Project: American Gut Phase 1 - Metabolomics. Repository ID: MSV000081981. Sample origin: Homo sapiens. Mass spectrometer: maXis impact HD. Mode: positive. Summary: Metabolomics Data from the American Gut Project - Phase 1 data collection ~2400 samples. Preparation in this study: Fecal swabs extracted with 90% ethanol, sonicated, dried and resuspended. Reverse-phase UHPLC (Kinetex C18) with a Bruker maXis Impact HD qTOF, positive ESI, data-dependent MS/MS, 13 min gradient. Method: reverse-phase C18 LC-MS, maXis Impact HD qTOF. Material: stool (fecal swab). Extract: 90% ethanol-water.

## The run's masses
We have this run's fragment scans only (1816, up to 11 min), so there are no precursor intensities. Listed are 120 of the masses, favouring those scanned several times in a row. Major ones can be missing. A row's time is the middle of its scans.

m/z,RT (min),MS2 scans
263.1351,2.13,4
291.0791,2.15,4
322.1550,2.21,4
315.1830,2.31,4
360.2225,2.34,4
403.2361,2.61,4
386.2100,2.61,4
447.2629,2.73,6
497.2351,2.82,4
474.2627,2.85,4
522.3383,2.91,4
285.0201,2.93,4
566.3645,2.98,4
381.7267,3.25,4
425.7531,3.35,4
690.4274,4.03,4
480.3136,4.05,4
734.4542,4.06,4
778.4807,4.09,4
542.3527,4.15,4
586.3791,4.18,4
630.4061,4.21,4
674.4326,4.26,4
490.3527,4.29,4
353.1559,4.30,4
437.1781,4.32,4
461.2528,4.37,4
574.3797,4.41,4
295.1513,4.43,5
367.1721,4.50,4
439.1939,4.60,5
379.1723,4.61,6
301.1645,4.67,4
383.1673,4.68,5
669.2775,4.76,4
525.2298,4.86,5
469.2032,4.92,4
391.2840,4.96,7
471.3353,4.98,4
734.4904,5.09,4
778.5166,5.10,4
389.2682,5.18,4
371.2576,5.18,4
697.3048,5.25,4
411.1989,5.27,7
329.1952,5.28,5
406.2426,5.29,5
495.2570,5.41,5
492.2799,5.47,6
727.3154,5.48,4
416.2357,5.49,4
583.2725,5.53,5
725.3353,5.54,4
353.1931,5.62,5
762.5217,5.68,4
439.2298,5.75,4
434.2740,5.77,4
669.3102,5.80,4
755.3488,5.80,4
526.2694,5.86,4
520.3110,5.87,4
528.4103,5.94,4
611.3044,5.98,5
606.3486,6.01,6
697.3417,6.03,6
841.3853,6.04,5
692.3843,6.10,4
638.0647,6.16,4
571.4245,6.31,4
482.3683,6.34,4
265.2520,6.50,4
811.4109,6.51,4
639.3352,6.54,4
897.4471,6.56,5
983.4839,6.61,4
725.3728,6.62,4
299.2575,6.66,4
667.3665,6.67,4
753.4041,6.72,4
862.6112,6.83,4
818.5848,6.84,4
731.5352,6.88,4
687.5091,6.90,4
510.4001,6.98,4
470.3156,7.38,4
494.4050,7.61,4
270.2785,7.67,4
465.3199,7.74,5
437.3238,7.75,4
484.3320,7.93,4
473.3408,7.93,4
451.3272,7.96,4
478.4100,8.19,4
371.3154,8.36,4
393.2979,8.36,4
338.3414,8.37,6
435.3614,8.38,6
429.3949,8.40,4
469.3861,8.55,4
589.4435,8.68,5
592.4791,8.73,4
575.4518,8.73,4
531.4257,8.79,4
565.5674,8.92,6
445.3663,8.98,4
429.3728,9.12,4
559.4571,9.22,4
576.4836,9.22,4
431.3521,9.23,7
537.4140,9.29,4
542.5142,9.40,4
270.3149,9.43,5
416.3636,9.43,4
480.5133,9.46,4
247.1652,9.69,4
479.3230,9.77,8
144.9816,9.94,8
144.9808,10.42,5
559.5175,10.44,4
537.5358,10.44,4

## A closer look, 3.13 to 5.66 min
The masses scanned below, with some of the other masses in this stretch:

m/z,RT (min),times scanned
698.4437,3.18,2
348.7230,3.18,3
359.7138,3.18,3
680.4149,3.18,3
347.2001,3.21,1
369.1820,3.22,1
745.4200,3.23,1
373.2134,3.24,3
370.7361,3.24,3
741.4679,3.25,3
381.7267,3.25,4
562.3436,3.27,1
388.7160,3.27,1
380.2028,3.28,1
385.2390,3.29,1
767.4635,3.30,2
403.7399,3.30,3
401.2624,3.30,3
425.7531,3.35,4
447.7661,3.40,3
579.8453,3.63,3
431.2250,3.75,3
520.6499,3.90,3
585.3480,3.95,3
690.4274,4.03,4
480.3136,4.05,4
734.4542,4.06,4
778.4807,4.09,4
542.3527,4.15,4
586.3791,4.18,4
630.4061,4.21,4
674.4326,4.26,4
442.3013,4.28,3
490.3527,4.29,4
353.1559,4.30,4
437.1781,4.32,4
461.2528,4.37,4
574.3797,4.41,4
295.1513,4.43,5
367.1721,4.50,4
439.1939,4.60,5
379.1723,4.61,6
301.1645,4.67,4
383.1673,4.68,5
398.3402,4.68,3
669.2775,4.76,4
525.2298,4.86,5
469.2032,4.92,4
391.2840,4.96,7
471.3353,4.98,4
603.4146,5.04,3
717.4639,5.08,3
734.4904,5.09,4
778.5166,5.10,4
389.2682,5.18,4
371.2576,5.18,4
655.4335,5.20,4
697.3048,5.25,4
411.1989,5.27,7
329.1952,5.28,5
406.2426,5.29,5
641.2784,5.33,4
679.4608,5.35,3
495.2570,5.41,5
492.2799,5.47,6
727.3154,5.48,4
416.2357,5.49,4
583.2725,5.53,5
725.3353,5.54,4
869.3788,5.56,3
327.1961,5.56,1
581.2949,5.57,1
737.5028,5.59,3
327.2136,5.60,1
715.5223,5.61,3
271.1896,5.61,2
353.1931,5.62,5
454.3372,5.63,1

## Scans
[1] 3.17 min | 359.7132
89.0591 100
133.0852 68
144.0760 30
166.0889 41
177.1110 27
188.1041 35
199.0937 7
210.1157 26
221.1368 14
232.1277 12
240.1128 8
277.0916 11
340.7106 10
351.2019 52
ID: Fragments with one fitting formula: 144.0760 C5H10N3O2+, 89.0591 C4H9O2+. Often a marker: 89.0591 (polyethylene glycol unit); isomers are possible.

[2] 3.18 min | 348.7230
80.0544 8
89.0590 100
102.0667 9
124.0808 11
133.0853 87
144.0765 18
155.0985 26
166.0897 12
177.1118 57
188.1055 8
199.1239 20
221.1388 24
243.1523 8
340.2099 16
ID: Fragments with one fitting formula: 89.0590 C4H9O2+. Often a marker: 89.0590 (polyethylene glycol unit); isomers are possible.

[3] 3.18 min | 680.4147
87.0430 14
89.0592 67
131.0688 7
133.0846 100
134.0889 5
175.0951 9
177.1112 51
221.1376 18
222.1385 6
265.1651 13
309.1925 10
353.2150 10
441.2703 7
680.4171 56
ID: Fragments with one fitting formula: 89.0592 C4H9O2+, 87.0430 C4H7O2+. Often a marker: 89.0592 (polyethylene glycol unit); isomers are possible.

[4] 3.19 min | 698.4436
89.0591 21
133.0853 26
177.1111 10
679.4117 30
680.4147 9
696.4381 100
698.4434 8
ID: Tentatively HO-PEG15-OH, OCCOCCOCCOCCOCCOCCOCCOCCOCCOCCOCCOCCOCCOCCOCCO (C30H62O16, [M+NH4]+). The selected precursor is its M+2 isotope peak. Estimated probability 0.60.

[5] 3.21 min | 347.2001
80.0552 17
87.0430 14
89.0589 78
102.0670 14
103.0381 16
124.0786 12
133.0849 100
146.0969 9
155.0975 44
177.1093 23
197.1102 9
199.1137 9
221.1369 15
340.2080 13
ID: Fragments with one fitting formula: 146.0969 C10H12N+, 103.0381 C4H7O3+, 89.0589 C4H9O2+, 87.0430 C4H7O2+. Often a marker: 89.0589 (polyethylene glycol unit); isomers are possible.

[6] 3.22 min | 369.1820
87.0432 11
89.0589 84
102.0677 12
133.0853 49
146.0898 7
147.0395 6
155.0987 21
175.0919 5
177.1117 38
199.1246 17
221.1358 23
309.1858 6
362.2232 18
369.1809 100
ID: Tentative composition C21H25N2O4+. A better scan would help confirm this. Estimated probability 0.83.
Peaks:
  87.0432 C4H7O2+
  147.0395 C4H7N2O4+
  369.1809 C21H25N2O4+ precursor

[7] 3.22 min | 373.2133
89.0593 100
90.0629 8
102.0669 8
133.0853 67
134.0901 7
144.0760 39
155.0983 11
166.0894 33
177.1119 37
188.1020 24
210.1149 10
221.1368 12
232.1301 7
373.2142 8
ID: Probably not a sample metabolite as such: magnesium adduct ion, MgC11H33N4O8+. Estimated probability 0.58.

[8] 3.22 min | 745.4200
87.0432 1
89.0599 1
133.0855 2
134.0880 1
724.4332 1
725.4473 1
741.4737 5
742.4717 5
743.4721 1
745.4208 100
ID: Tentative composition C32H66NaO17+. A better scan would help confirm this.

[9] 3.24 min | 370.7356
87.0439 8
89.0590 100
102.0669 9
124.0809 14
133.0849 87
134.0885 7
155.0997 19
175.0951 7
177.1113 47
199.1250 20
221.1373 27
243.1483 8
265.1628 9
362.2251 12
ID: Fragments with one fitting formula: 89.0590 C4H9O2+, 87.0439 C4H7O2+. Often a marker: 89.0590 (polyethylene glycol unit); isomers are possible.

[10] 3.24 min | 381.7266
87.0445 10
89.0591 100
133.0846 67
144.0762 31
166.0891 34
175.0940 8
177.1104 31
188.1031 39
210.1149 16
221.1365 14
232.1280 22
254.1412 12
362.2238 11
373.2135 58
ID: Fragments with one fitting formula: 144.0762 C5H10N3O2+, 89.0591 C4H9O2+, 87.0445 C4H7O2+. Often a marker: 89.0591 (polyethylene glycol unit); isomers are possible.

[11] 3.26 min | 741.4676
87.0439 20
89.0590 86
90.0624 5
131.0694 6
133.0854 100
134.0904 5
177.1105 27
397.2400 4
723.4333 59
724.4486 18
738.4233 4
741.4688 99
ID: Fragments with one fitting formula: 89.0590 C4H9O2+, 87.0439 C4H7O2+. Often a marker: 89.0590 (polyethylene glycol unit); isomers are possible.

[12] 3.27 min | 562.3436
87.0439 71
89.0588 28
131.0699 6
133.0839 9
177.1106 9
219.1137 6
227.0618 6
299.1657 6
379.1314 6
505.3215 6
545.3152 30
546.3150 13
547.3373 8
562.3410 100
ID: Tentative composition C24H52NO13+. Estimated probability 0.60.
Peaks:
  87.0439 C4H7O2+
  89.0588 C4H9O2+
  131.0699 C6H11O3+
  545.3152 C24H49O13+ loss of NH3
  562.3410 C24H52NO13+ precursor

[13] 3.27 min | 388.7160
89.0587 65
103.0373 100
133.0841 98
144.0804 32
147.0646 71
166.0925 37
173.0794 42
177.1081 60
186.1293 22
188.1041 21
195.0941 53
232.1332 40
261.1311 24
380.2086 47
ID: Fragments with one fitting formula: 144.0804 C10H10N+, 89.0587 C4H9O2+. Often a marker: 89.0587 (polyethylene glycol unit); isomers are possible.

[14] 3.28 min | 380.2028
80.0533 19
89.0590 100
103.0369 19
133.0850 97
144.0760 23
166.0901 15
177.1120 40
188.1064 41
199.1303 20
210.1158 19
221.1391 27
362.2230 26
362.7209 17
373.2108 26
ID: Probably not a sample metabolite as such: magnesium adduct ion, MgC17H30N3O5+. Estimated probability 0.62.

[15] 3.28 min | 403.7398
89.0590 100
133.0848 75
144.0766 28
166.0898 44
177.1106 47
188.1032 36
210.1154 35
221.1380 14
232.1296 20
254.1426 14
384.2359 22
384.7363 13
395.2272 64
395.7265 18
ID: Fragments with one fitting formula: 89.0590 C4H9O2+. Often a marker: 89.0590 (polyethylene glycol unit); isomers are possible.

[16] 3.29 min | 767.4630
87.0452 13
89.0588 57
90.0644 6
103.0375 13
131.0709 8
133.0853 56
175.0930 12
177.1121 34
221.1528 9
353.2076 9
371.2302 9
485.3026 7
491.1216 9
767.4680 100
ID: Fragments with one fitting formula: 131.0709 C6H11O3+, 89.0588 C4H9O2+. Often a marker: 89.0588 (polyethylene glycol unit); isomers are possible.

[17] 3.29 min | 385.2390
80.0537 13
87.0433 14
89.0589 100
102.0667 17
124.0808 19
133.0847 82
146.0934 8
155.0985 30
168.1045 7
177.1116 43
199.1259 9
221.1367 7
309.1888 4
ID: Fragments with one fitting formula: 89.0589 C4H9O2+, 87.0433 C4H7O2+. Often a marker: 89.0589 (polyethylene glycol unit); isomers are possible.

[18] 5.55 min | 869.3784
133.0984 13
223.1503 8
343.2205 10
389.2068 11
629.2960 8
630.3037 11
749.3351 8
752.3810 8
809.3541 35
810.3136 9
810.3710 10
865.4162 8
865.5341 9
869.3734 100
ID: Tentative composition C40H62NaO19+. A better scan would help confirm this. Estimated probability 0.82.
Peaks:
  389.2068 C24H30NaO3+
  629.2960 C25H50NaO16+
  752.3810 C35H60O17+•
  809.3541 C38H58NaO17+ loss of C2H4O2
  869.3734 C40H62NaO19+ precursor

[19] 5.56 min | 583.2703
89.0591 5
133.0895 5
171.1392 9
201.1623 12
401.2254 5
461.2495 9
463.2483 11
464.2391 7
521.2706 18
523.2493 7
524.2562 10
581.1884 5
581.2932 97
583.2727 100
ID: Tentative composition C27H44NaO12+. A better scan would help confirm this.

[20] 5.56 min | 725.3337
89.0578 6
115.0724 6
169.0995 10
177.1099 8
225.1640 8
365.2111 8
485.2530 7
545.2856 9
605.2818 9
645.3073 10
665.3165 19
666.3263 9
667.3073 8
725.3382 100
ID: Tentative composition C34H54NaO15+. A better scan would help confirm this. Estimated probability 0.70.
Peaks:
  225.1640 C17H21+
  365.2111 C24H29O3+
  485.2530 C26H38NaO7+
  605.2818 C28H45O14+ loss of C6H9NaO
  666.3263 C34H50O13+•
  725.3382 C34H54NaO15+ precursor

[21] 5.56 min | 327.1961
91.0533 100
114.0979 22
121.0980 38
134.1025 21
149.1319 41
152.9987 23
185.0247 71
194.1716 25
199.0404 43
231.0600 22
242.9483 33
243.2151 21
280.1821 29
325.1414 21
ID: Fragments with one fitting formula: 149.1319 C11H17+, 91.0533 C7H7+. Often a marker: 91.0533 (benzyl or tropylium); isomers are possible.

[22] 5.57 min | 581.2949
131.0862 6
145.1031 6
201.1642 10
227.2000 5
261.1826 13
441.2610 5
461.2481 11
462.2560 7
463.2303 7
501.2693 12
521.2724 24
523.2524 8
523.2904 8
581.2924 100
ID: Tentative composition C28H46NaO11+. A better scan would help confirm this. Estimated probability 0.79.
Peaks:
  131.0862 C10H11+
  201.1642 C15H21+
  227.2000 C14H27O2+
  261.1826 C15H26NaO2+
  461.2481 C24H38NaO7+ loss of C4H8O4
  462.2560 C24H39NaO7+•
  501.2693 C25H41O10+ loss of C3H5NaO
  523.2904 C28H43O9+
  581.2924 C28H46NaO11+ precursor

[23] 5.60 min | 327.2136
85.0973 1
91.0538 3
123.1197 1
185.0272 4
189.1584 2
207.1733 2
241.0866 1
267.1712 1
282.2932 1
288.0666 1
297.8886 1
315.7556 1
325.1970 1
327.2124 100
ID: Ion formula C16H32NaO5+; adduct and structure open. This ion alone may not settle the call.

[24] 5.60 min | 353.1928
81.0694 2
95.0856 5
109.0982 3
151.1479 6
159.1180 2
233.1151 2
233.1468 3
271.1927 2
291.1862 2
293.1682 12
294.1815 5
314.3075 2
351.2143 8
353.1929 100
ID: Tentative composition C17H30NaO6+.

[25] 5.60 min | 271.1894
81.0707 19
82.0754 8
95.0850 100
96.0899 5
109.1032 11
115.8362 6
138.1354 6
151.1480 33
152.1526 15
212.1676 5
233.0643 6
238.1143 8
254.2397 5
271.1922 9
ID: C15H27O4+; most likely C15H26O4 as [M+H]+. No structure assigned. A better scan would help confirm this. Estimated probability 0.85.
Peaks:
  81.0707 C6H9+ loss of C9H18O4
  95.0850 C7H11+ loss of C8H16O4
  151.1480 C11H19+ loss of C4H8O4
  271.1922 C15H27O4+ precursor

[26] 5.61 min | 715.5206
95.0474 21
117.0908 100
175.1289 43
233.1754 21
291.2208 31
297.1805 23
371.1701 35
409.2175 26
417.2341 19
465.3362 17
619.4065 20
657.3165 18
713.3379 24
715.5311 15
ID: Tentative composition C36H75O13+. A better scan would help confirm this. Some main peaks are unassigned, so the spectrum may be mixed.

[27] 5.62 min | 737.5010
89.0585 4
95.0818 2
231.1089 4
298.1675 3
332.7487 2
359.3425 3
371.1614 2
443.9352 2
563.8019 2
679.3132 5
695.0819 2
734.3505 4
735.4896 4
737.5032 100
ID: Tentative composition C36H74NaO13+. This ion alone may not settle the call.

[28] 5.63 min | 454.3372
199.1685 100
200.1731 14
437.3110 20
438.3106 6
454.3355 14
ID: Likely CCCCCCCCCC(=O)OCCOCCOCCOCCOCCOCCO (C22H44O8, [M+NH4]+). Estimated probability 0.77. Likely class: Fatty Acyls.
Chance of each structure for C22H44O8 [M+NH4]+:
  CCCCCCCCCC(=O)OCCOCCOCCOCCOCCOCCO (0.77)
  other (0.23)
Peaks:
  199.1685 C12H23O2+
  437.3110 C22H45O8+ loss of NH3
  454.3355 C22H48NO8+ precursor

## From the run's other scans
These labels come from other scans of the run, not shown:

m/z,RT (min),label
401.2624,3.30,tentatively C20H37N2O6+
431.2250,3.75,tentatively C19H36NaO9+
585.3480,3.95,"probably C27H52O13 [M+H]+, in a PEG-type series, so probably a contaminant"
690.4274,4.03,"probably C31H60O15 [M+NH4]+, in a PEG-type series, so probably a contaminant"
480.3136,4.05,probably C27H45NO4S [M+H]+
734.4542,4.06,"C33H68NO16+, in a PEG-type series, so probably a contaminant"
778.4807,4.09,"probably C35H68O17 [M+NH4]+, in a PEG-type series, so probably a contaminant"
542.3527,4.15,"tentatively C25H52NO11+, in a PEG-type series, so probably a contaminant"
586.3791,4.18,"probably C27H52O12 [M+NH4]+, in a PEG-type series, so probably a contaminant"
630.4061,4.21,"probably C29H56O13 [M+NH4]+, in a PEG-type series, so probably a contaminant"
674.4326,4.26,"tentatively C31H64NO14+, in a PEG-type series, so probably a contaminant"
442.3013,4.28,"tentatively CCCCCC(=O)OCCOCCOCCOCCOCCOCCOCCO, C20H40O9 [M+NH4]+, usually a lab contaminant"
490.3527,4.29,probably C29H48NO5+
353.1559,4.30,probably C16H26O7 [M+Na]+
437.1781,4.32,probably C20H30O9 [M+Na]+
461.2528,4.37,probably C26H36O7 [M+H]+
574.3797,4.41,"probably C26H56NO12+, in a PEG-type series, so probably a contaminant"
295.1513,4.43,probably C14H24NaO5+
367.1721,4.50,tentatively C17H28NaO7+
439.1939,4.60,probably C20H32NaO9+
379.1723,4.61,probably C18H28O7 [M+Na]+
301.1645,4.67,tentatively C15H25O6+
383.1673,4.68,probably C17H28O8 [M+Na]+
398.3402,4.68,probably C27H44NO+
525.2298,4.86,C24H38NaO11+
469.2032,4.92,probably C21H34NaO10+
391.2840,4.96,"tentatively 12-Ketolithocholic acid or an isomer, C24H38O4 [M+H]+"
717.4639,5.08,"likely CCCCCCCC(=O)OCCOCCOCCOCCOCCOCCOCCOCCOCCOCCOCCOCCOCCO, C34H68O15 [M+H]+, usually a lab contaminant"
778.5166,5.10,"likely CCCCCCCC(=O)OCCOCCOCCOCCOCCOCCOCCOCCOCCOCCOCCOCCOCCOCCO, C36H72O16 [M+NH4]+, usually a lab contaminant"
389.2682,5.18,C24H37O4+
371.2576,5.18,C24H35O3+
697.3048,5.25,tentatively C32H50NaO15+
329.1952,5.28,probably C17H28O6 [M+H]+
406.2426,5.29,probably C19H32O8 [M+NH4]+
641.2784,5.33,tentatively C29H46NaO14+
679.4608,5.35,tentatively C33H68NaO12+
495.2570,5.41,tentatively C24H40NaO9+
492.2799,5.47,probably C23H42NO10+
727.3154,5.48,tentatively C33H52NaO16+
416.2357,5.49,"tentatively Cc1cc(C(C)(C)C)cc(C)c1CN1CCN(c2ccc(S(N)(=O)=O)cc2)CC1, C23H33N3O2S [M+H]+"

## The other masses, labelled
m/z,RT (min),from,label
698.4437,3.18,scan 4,"perhaps an isotope peak of C30H66NO16+, in a PEG-type series, so probably a contaminant"
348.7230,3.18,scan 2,unlabelled
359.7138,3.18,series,"likely an ethoxylated polymer, in a series with steps of C2H4O"
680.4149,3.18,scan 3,unlabelled
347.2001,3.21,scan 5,unlabelled
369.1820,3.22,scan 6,tentatively C21H25N2O4+
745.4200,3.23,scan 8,tentatively C32H66NaO17+
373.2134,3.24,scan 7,probably a magnesium adduct ion
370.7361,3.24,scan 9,unlabelled
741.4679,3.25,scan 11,unlabelled
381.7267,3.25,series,"likely an ethoxylated polymer, in a series with steps of C2H4O"
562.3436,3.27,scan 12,tentatively C24H52NO13+
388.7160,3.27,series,"likely an ethoxylated polymer, in a series with steps of C2H4O"
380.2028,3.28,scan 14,probably a magnesium adduct ion
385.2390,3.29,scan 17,unlabelled
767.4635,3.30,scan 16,unlabelled
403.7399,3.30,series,"likely an ethoxylated polymer, in a series with steps of C2H4O"
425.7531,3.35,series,"likely an ethoxylated polymer, in a series with steps of C2H4O"
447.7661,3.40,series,"likely an ethoxylated polymer, in a series with steps of C2H4O"
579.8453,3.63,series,"likely an ethoxylated polymer, in a series with steps of C2H4O"
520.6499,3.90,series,"likely an ethoxylated polymer, in a series with steps of C2H4O"
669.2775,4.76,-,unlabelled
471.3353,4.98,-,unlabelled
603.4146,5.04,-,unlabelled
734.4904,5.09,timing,"probably [M+NH4]+ of the molecule that gives 717.4639 (C34H68O15), usually a lab contaminant"
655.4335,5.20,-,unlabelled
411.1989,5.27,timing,probably [M+Na]+ of the molecule that gives 406.2426 (C19H32O8)
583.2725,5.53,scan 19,tentatively C27H44NaO12+
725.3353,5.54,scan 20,tentatively C34H54NaO15+
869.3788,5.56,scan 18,tentatively C40H62NaO19+
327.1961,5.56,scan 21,unlabelled
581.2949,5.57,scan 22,tentatively C28H46NaO11+
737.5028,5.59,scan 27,tentatively C36H74NaO13+
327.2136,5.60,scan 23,probably C16H32NaO5+
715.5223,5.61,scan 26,tentatively C36H75O13+ (the spectrum may be mixed)
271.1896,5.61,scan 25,probably C15H26O4 [M+H]+
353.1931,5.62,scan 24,tentatively C17H30NaO6+
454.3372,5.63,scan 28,"likely CCCCCCCCCC(=O)OCCOCCOCCOCCOCCOCCO, C22H44O8 [M+NH4]+, usually a lab contaminant"

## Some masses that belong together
- At 5.08 min, 2 masses probably come from one molecule, likely CCCCCCCC(=O)OCCOCCOCCOCCOCCOCCOCCOCCOCCOCCOCCOCCOCCO (C34H68O15), usually a lab contaminant: 717.4639 [M+H]+ and 734.4904 [M+NH4]+.
- At 5.29 min, 2 masses probably come from one molecule, C19H32O8: 406.2426 [M+NH4]+ and 411.1989 [M+Na]+.